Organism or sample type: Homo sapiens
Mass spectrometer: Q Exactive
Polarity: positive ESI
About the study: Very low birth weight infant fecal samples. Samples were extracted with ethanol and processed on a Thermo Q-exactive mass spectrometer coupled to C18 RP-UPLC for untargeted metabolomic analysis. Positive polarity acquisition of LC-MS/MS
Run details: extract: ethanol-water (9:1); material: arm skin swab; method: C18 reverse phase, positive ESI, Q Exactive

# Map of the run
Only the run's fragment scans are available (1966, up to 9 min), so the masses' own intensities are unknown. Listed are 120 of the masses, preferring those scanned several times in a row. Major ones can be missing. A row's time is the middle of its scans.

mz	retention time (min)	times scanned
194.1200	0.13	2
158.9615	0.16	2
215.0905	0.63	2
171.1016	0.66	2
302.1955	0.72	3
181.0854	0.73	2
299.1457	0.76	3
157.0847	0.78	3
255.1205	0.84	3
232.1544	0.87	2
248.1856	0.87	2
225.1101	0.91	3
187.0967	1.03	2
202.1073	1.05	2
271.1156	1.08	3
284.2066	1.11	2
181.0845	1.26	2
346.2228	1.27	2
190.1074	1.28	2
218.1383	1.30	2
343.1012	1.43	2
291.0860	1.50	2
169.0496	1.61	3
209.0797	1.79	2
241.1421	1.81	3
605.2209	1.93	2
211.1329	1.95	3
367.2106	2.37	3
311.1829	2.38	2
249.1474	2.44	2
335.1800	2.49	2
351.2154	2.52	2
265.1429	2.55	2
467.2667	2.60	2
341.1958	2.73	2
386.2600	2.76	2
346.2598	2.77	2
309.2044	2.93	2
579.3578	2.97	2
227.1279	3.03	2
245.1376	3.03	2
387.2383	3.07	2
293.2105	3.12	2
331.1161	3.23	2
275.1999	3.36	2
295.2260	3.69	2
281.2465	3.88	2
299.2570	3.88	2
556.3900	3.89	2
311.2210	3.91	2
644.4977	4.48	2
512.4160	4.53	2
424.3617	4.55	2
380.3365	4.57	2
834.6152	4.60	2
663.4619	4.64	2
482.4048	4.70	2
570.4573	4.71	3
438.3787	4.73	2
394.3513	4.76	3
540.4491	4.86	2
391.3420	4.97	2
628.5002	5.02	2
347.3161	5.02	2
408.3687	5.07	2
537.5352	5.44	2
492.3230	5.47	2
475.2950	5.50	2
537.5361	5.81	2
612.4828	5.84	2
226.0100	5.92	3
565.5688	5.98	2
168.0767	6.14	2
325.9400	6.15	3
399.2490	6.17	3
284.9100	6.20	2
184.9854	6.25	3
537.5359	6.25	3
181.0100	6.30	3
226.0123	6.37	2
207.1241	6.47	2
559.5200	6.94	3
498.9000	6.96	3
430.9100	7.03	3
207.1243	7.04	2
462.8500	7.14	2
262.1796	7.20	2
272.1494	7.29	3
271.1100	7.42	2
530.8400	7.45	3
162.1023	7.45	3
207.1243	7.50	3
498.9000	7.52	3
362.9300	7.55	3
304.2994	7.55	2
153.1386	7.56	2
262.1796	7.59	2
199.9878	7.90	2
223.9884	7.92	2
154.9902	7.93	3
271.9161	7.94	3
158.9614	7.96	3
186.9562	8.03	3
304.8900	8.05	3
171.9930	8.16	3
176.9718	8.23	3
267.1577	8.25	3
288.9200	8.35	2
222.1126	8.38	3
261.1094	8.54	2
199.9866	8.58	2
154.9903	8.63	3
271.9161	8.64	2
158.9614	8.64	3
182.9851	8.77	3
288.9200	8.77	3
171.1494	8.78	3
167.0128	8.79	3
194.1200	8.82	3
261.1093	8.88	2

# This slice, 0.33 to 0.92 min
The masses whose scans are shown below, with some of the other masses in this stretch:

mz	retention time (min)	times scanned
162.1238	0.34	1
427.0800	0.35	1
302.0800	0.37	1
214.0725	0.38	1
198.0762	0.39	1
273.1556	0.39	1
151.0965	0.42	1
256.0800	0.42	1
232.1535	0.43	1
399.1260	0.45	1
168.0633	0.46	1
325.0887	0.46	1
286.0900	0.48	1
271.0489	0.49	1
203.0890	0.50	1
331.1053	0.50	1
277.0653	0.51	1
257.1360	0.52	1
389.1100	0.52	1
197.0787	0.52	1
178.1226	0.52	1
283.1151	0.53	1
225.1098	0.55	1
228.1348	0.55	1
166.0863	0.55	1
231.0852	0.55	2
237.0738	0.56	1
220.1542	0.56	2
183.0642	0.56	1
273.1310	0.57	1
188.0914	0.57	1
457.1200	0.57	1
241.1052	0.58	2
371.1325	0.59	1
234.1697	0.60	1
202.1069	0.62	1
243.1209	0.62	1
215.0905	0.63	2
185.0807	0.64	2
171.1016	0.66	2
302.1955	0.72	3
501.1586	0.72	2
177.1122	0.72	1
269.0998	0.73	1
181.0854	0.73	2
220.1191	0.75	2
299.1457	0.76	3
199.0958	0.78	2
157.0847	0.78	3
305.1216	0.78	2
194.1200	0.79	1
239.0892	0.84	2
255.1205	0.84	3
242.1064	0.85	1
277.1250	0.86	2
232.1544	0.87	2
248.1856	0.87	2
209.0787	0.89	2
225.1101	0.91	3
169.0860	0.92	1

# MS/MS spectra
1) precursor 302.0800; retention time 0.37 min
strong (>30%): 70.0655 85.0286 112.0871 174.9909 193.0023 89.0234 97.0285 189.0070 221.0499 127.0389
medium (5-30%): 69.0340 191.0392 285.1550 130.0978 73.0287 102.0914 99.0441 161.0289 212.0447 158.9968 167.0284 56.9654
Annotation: By mass alone: 89.0234 C3H5O3+, 85.0286 C4H5O2+, 73.0287 C3H5O2+, 70.0655 C4H8N+.

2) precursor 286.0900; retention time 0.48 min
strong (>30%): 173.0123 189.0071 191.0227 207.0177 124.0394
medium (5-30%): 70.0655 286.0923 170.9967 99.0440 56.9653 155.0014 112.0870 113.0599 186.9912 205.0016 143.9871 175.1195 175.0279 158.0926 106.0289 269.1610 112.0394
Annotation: Best ion formula, uncertain: C12H16NO7+. This scan alone may not settle the call.
Chance of each structure for C12H15NO7 [M+H]+:
  Buchananine, O=C(OCC1OC(O)C(O)C(O)C1O)c1cccnc1, p=14%
  O=CC(O)C(O)C(O)C(O)COC(=O)c1ccncc1, p=3%
  O=CC(O)C(O)C(O)C(O)COC(=O)c1cccnc1, p=3%
  other, p=80%
Peak formulas, by exact mass:
  m/z 286.0923 C12H16NO7+ (precursor)
  m/z 124.0394 C6H6NO2+ loss of C6H10O5
  m/z 113.0599 C6H9O2+ loss of C6H7NO5
  m/z 112.0394 C5H6NO2+ loss of C7H10O5
  m/z 106.0289 C6H4NO+ loss of C6H12O6
  m/z 99.0440 C5H7O2+ loss of C7H9NO5
  m/z 70.0655 C4H8N+

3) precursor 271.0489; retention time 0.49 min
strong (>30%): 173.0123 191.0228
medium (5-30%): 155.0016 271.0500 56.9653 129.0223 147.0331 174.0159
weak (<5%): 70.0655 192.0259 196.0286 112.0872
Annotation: Reads as metal adduct ion.

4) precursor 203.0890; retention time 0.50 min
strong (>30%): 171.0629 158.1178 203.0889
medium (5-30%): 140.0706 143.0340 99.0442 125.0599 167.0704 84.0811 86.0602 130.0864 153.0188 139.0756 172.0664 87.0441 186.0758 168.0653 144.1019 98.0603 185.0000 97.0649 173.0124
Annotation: Losses from the precursor: CH4O to 171.0629. By mass alone: 86.0602 C4H8NO+, 84.0811 C5H10N+.

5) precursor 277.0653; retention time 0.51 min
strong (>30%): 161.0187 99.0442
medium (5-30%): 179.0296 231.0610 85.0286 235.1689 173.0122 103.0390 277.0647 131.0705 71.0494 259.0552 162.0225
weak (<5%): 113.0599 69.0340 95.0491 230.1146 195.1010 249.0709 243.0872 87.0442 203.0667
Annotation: Losses from the precursor: CH2O2 to 231.0610. Candidate ion formulas, none certain: C9H13N2O8+ 0.79; C11H18O4PS+ 0.11. If right, neutral C9H12N2O8, [M+H]+. Under C9H13N2O8+: fragments: 259.0552 C9H11N2O7+, 231.0610 C8H11N2O6+, 179.0296 C4H7N2O6+, 161.0187 C4H5N2O5+, 131.0705 C6H11O3+, 113.0599 C6H9O2+, 103.0390 C4H7O3+, 99.0442 C5H7O2+, 95.0491 C6H7O+, 85.0286 C4H5O2+, 71.0494 C4H7O+, 69.0340 C4H5O+.

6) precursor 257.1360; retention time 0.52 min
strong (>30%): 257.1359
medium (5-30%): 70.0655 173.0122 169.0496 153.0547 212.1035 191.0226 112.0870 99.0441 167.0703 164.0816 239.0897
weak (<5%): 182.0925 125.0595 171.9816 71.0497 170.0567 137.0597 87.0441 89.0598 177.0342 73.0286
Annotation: By mass alone: 89.0598 C4H9O2+, 87.0441 C4H7O2+, 73.0286 C3H5O2+, 70.0655 C4H8N+.

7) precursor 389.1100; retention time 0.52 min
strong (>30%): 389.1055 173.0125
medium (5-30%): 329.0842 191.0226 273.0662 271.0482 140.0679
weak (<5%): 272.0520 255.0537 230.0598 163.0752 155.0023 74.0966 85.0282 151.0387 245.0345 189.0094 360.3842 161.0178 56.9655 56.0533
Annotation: By mass alone: 85.0282 C4H5O2+, 74.0966 C4H12N+.

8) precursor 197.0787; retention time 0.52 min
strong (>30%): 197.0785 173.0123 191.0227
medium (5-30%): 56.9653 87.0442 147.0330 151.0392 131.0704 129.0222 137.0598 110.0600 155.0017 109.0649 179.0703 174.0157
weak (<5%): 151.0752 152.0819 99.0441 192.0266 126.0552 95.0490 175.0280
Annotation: Best ion formula, uncertain: C8H14NaO4+. This scan alone may not settle the call. Much of the strong signal is not assigned to this ion.

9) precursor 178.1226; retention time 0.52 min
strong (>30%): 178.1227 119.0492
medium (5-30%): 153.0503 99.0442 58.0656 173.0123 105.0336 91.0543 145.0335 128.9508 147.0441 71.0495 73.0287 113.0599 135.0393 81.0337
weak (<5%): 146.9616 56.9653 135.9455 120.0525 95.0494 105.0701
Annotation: Likely trimethyl(phenacyl)azanium, C[N+](C)(C)CC(=O)c1ccccc1 (C11H16NO, [M]+).

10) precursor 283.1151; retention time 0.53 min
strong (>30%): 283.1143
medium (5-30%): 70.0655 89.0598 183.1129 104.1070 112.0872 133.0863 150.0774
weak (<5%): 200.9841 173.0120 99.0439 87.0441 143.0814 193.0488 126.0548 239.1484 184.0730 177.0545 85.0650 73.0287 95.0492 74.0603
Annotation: By mass alone: 104.1070 C5H14NO+, 89.0598 C4H9O2+, 87.0441 C4H7O2+, 74.0603 C3H8NO+, 73.0287 C3H5O2+, 70.0655 C4H8N+.

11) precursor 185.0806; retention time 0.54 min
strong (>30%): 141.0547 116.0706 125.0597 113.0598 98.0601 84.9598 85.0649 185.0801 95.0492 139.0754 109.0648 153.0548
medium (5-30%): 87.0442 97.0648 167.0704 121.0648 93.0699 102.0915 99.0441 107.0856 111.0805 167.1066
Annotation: The ion is C9H13O4+. This scan alone may not settle the call.
Peak formulas, by exact mass:
  m/z 185.0801 C9H13O4+ (precursor)
  m/z 167.0704 C9H11O3+ loss of H2O
  m/z 153.0548 C8H9O3+ loss of CH4O
  m/z 141.0547 C7H9O3+ loss of C2H4O
  m/z 139.0754 C8H11O2+ loss of CH2O2
  m/z 125.0597 C7H9O2+ loss of C2H4O2
  m/z 121.0648 C8H9O+ loss of CH2O2 + H2O
  m/z 113.0598 C6H9O2+ loss of C3H4O2
  m/z 111.0805 C7H11O+ loss of C2H2O3
  m/z 109.0648 C7H9O+ loss of C2H4O3
  m/z 107.0856 C8H11+ loss of CH2O4
  m/z 99.0441 C5H7O2+ loss of C4H6O2
  m/z 97.0648 C6H9O+ loss of C3H4O3
  m/z 95.0492 C6H7O+ loss of C3H6O3
  m/z 93.0699 C7H9+ loss of C2H4O4
  m/z 87.0442 C4H7O2+ loss of C5H6O2
  m/z 85.0649 C5H9O+ loss of C4H4O3

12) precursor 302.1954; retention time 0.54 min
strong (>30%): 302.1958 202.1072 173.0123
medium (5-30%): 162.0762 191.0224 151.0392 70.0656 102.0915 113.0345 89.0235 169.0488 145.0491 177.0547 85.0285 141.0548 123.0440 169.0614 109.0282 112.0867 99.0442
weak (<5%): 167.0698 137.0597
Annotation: Tentatively CC1(C)CC(OC(=O)CCC(=O)O)CC(C)(C)N1CCO (C15H27NO5, [M+H]+). This scan alone may not settle the call.
Chance of each structure for C15H27NO5 [M+H]+:
  CC1(C)CC(OC(=O)CCC(=O)O)CC(C)(C)N1CCO, p=60%
  other, p=40%
Peak formulas, by exact mass:
  m/z 302.1958 C15H28NO5+ (precursor)
  m/z 202.1072 C9H16NO4+ loss of C6H12O
  m/z 162.0762 C6H12NO4+ loss of C9H16O
  m/z 151.0392 C8H7O3+
  m/z 145.0491 C6H9O4+ loss of C9H19NO
  m/z 141.0548 C7H9O3+ loss of C8H19NO2
  m/z 137.0597 C8H9O2+
  m/z 123.0440 C7H7O2+
  m/z 109.0282 C6H5O2+
  m/z 102.0915 C5H12NO+
  m/z 99.0442 C5H7O2+
  m/z 89.0235 C3H5O3+
  m/z 85.0285 C4H5O2+
  m/z 70.0656 C4H8N+

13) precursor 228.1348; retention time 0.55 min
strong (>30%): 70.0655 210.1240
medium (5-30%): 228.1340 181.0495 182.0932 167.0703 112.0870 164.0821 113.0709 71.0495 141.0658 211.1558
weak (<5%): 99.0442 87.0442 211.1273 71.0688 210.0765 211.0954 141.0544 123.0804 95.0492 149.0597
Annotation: Best ion formula, uncertain: C10H18N3O3+. This spectrum alone may not be enough to confirm it.
Peak formulas, by exact mass:
  m/z 228.1340 C10H18N3O3+ (precursor)
  m/z 210.1240 C10H16N3O2+ loss of H2O
  m/z 182.0932 C8H12N3O2+ loss of C2H6O
  m/z 167.0703 C9H11O3+ loss of CH7N3
  m/z 164.0821 C8H10N3O+
  m/z 141.0658 C6H9N2O2+ loss of C4H9NO
  m/z 113.0709 C5H9N2O+ loss of C5H9NO2
  m/z 112.0870 C5H10N3+ loss of C5H8O3
  m/z 99.0442 C5H7O2+ loss of C5H11N3O
  m/z 87.0442 C4H7O2+ loss of C6H11N3O
  m/z 71.0495 C4H7O+ loss of C6H11N3O2
  m/z 70.0655 C4H8N+ loss of C6H10N2O3

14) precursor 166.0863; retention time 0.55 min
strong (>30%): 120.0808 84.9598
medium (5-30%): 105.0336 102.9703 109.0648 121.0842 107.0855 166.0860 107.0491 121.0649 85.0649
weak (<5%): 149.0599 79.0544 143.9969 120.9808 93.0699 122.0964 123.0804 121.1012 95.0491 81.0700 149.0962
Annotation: Likely Phenylalanine, NC(Cc1ccccc1)C(=O)O (C9H11NO2, [M+H]+).
Chance of each structure for C9H11NO2 [M+H]+:
  Phenylalanine, NC(Cc1ccccc1)C(=O)O, p=80%
  other, p=20%
Peak formulas, by exact mass:
  m/z 166.0860 C9H12NO2+ (precursor)
  m/z 149.0599 C9H9O2+ loss of NH3
  m/z 121.0649 C8H9O+ loss of CH3NO
  m/z 120.0808 C8H10N+ phenylalanine immonium
  m/z 109.0648 C7H9O+ loss of C2H3NO
  m/z 107.0855 C8H11+ loss of CHNO2
  m/z 107.0491 C7H7O+ loss of C2H5NO
  m/z 105.0336 C7H5O+ loss of C2H7NO
  m/z 85.0649 C5H9O+ loss of C4H3NO
  m/z 79.0544 C6H7+ from *c1ccccc1

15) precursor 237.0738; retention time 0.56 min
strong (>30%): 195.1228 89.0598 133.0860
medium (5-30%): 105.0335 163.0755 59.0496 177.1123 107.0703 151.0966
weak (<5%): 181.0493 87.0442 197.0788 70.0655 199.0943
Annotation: By mass alone: 107.0703 C4H11O3+, 89.0598 C4H9O2+, 59.0496 C3H7O+.

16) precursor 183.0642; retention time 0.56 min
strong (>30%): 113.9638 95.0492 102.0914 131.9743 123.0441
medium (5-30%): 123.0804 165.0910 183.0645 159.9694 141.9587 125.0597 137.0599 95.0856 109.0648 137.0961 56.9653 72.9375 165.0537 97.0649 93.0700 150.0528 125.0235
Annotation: Ion C9H11O4+, likely [M+H]+ of C9H10O4; structure open. Much of the strong signal is not assigned to this ion.

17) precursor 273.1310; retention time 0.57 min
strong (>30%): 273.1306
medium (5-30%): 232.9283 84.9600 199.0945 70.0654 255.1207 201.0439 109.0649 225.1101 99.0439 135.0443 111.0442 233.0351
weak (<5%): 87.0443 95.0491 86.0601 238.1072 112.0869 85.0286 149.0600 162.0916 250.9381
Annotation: Losses from the precursor: H2O to 255.1207. By mass alone: 87.0443 C4H7O2+, 86.0601 C4H8NO+, 70.0654 C4H8N+.

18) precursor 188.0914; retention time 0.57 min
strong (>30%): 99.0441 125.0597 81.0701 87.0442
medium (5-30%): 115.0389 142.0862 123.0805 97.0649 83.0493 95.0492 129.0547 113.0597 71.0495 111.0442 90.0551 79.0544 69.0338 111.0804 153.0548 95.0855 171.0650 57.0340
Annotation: Tentatively 2-(4-oxopentanoylamino)propanoic acid, CC(=O)CCC(=O)NC(C)C(=O)O (C8H13NO4, [M+H]+).
Chance of each structure for C8H13NO4 [M+H]+:
  2-(4-oxopentanoylamino)propanoic acid, CC(=O)CCC(=O)NC(C)C(=O)O, p=59%
  other, p=41%
Peak formulas, by exact mass:
  m/z 171.0650 C8H11O4+ loss of NH3
  m/z 153.0548 C8H9O3+ loss of H2O + NH3
  m/z 142.0862 C7H12NO2+ loss of CH2O2
  m/z 129.0547 C6H9O3+ loss of C2H5NO
  m/z 125.0597 C7H9O2+ loss of CH5NO2
  m/z 115.0389 C5H7O3+ loss of C3H7NO
  m/z 113.0597 C6H9O2+ loss of C2H5NO2
  m/z 111.0804 C7H11O+ loss of CH3NO3
  m/z 111.0442 C6H7O2+ loss of C2H7NO2
  m/z 99.0441 C5H7O2+ loss of C3H7NO2
  m/z 97.0649 C6H9O+ loss of C2H5NO3
  m/z 95.0855 C7H11+ loss of CH3NO4
  m/z 95.0492 C6H7O+ loss of C2H7NO3
  m/z 90.0551 C3H8NO2+ loss of C5H6O2
  m/z 87.0442 C4H7O2+ loss of C4H7NO2
  m/z 83.0493 C5H7O+ loss of C3H7NO3
  m/z 81.0701 C6H9+ loss of C2H5NO4
  m/z 79.0544 C6H7+ loss of C2H7NO4
  m/z 71.0495 C4H7O+ loss of C4H7NO3
  m/z 69.0338 C4H5O+ loss of C4H9NO3
  m/z 57.0340 C3H5O+ loss of C5H9NO3

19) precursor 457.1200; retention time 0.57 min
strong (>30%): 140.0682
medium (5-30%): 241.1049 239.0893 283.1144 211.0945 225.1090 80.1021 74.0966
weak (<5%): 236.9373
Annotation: By mass alone: 74.0966 C4H12N+. Candidate ion formulas, none certain: C17H21N4O11+ 0.26.

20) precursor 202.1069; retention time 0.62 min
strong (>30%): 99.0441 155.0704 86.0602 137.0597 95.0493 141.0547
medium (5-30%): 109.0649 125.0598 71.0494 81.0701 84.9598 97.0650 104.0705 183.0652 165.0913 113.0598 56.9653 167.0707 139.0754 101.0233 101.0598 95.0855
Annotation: Likely 4-(4-oxopentanoylamino)butanoic acid, CC(=O)CCC(=O)NCCCC(=O)O (C9H15NO4, [M+H]+).
Chance of each structure for C9H15NO4 [M+H]+:
  4-(4-oxopentanoylamino)butanoic acid, CC(=O)CCC(=O)NCCCC(=O)O, p=72%
  other, p=28%
Peak formulas, by exact mass:
  m/z 167.0707 C9H11O3+ loss of H2O + NH3
  m/z 155.0704 C8H11O3+ loss of CH5NO
  m/z 141.0547 C7H9O3+ loss of C2H7NO
  m/z 139.0754 C8H11O2+ loss of CH5NO2
  m/z 137.0597 C8H9O2+
  m/z 125.0598 C7H9O2+ loss of C2H7NO2
  m/z 113.0598 C6H9O2+ loss of C3H7NO2
  m/z 109.0649 C7H9O+ loss of C2H7NO3
  m/z 104.0705 C4H10NO2+ from *NCCCC(=O)O
  m/z 101.0598 C5H9O2+ from *C(=O)CCC(C)=O
  m/z 101.0233 C4H5O3+ loss of C5H11NO
  m/z 99.0441 C5H7O2+ from *C(=O)CCC(C)=O
  m/z 97.0650 C6H9O+ loss of C3H7NO3
  m/z 95.0855 C7H11+ loss of C2H5NO4
  m/z 95.0493 C6H7O+ loss of C3H9NO3
  m/z 86.0602 C4H8NO+ loss of C5H8O3
  m/z 81.0701 C6H9+ loss of C3H7NO4
  m/z 71.0494 C4H7O+ from *CCC(C)=O

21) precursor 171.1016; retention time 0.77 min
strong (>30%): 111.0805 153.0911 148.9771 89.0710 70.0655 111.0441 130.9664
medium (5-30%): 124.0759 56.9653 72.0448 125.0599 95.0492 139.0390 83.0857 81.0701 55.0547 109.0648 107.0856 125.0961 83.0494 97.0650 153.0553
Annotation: Losses from the precursor: H2O to 153.0911, C2H6O to 125.0599, C2H4O2 to 111.0805, CH2O2 + H2O to 107.0856. By mass alone: 107.0856 C8H11+, 83.0857 C6H11+, 81.0701 C6H9+, 55.0547 C4H7+.

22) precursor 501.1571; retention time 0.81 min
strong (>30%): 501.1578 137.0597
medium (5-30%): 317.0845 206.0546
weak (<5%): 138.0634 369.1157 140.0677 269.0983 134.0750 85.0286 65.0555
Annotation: Best ion formula, uncertain: C20H30NaO13+.
Chance of each structure for C20H30O13 [M+Na]+:
  Kelampayoside A, COc1cc(OC2OC(COC3OCC(O)(CO)C3O)C(O)C(O)C2O)cc(OC)c1OC, p=19%
  other, p=81%
Peak formulas, by exact mass:
  m/z 501.1578 C20H30NaO13+ (precursor)
  m/z 369.1157 C15H22NaO9+ loss of C5H8O4
  m/z 137.0597 C8H9O2+
  m/z 85.0286 C4H5O2+

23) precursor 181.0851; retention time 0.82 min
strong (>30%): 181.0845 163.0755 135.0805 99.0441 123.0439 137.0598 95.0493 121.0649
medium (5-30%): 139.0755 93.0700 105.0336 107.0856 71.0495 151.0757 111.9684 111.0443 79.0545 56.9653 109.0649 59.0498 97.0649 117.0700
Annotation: The ion is C10H13O3+. This scan alone may not settle the call.
Peak formulas, by exact mass:
  m/z 181.0845 C10H13O3+ (precursor)
  m/z 163.0755 C10H11O2+ loss of H2O
  m/z 151.0757 C9H11O2+ loss of CH2O
  m/z 139.0755 C8H11O2+ loss of C2H2O
  m/z 137.0598 C8H9O2+ loss of C2H4O
  m/z 135.0805 C9H11O+ loss of CH2O2
  m/z 123.0439 C7H7O2+ loss of C3H6O
  m/z 121.0649 C8H9O+ loss of C2H4O2
  m/z 117.0700 C9H9+ loss of CH2O2 + H2O
  m/z 111.0443 C6H7O2+ loss of C4H6O
  m/z 109.0649 C7H9O+ loss of C3H4O2
  m/z 107.0856 C8H11+ loss of C2H2O3
  m/z 105.0336 C7H5O+ loss of C3H8O2
  m/z 99.0441 C5H7O2+ loss of C5H6O
  m/z 97.0649 C6H9O+ loss of C4H4O2
  m/z 95.0493 C6H7O+ loss of C4H6O2
  m/z 93.0700 C7H9+ loss of C3H4O3
  m/z 79.0545 C6H7+ loss of C4H6O3
  m/z 71.0495 C4H7O+ loss of C6H6O2
  m/z 59.0498 C3H7O+ loss of C7H6O2

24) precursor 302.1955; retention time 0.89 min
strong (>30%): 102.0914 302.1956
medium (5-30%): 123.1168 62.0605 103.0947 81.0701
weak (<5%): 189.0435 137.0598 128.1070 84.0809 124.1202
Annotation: Tentatively CC1(C)CC(OC(=O)CCC(=O)O)CC(C)(C)N1CCO (C15H27NO5, [M+H]+).
Chance of each structure for C15H27NO5 [M+H]+:
  CC1(C)CC(OC(=O)CCC(=O)O)CC(C)(C)N1CCO, p=65%
  CC1(C)CC(O)CC(C)(C)N1CCOC(=O)CCC(=O)O, p=5%
  CCON1C(C)(C)CC(OC(=O)CCC(=O)O)CC1(C)C, p=4%
  CC(O)N1C(C)(C)CC(OC(=O)CCC(=O)O)CC1(C)C, p=3%
  other, p=23%
Peak formulas, by exact mass:
  m/z 302.1956 C15H28NO5+ (precursor)
  m/z 123.1168 C9H15+ loss of C6H13NO5
  m/z 102.0914 C5H12NO+
  m/z 81.0701 C6H9+
  m/z 62.0605 C2H8NO+

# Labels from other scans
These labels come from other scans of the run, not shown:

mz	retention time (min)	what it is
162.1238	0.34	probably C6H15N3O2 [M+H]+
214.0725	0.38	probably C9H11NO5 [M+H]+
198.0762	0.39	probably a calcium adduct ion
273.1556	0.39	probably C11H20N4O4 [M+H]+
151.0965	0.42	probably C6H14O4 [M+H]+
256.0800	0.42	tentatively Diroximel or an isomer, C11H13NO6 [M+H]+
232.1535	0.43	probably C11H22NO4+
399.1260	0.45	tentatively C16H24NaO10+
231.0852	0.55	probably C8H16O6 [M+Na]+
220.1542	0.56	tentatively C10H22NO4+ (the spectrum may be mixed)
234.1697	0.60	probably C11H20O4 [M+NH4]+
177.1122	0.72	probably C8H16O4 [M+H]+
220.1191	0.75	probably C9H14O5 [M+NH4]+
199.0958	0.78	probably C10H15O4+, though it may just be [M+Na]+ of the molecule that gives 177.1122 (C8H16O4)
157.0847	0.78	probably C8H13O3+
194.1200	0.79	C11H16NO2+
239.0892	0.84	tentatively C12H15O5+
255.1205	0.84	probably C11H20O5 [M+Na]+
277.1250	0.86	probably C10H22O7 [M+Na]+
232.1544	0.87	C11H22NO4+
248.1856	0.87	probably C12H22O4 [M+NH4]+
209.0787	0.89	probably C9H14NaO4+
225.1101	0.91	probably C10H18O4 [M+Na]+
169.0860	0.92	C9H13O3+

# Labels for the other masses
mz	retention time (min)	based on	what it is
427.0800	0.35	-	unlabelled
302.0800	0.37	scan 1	unlabelled
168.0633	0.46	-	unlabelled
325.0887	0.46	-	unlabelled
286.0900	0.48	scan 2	tentatively C12H16NO7+
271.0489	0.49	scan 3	probably a metal adduct ion
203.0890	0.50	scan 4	unlabelled
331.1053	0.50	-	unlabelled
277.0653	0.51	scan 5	unlabelled
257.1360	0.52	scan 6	unlabelled
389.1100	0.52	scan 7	unlabelled
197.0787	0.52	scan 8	tentatively C8H14NaO4+ (the spectrum may be mixed)
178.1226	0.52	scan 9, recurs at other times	likely trimethyl(phenacyl)azanium, C11H16NO [M]+ (perhaps background, or a peak's tail)
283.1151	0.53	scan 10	unlabelled
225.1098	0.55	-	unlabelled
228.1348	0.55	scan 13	tentatively C10H18N3O3+
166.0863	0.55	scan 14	likely Phenylalanine, C9H11NO2 [M+H]+
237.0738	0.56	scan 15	unlabelled
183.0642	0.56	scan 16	probably C9H10O4 [M+H]+ (the spectrum may be mixed)
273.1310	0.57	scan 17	unlabelled
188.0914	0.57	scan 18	tentatively 2-(4-oxopentanoylamino)propanoic acid, C8H13NO4 [M+H]+
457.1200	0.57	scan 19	unlabelled
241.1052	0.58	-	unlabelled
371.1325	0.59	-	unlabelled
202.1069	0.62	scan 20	likely 4-(4-oxopentanoylamino)butanoic acid, C9H15NO4 [M+H]+
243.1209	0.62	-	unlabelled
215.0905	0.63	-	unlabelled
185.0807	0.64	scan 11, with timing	probably [M+H-NH3]+ of the molecule that gives 202.1069 (likely 4-(4-oxopentanoylamino)butanoic acid)
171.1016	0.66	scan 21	unlabelled
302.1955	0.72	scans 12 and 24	tentatively CC1(C)CC(OC(=O)CCC(=O)O)CC(C)(C)N1CCO, C15H27NO5 [M+H]+, usually a lab contaminant
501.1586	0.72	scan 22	tentatively C20H30NaO13+
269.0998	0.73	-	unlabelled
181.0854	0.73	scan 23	probably C10H13O3+
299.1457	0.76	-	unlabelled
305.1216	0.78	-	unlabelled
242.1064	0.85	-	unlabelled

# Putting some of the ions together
- At 0.62 min, 2 masses probably come from one molecule, likely 4-(4-oxopentanoylamino)butanoic acid (C9H15NO4): 202.1069 [M+H]+ and 185.0807 [M+H-NH3]+.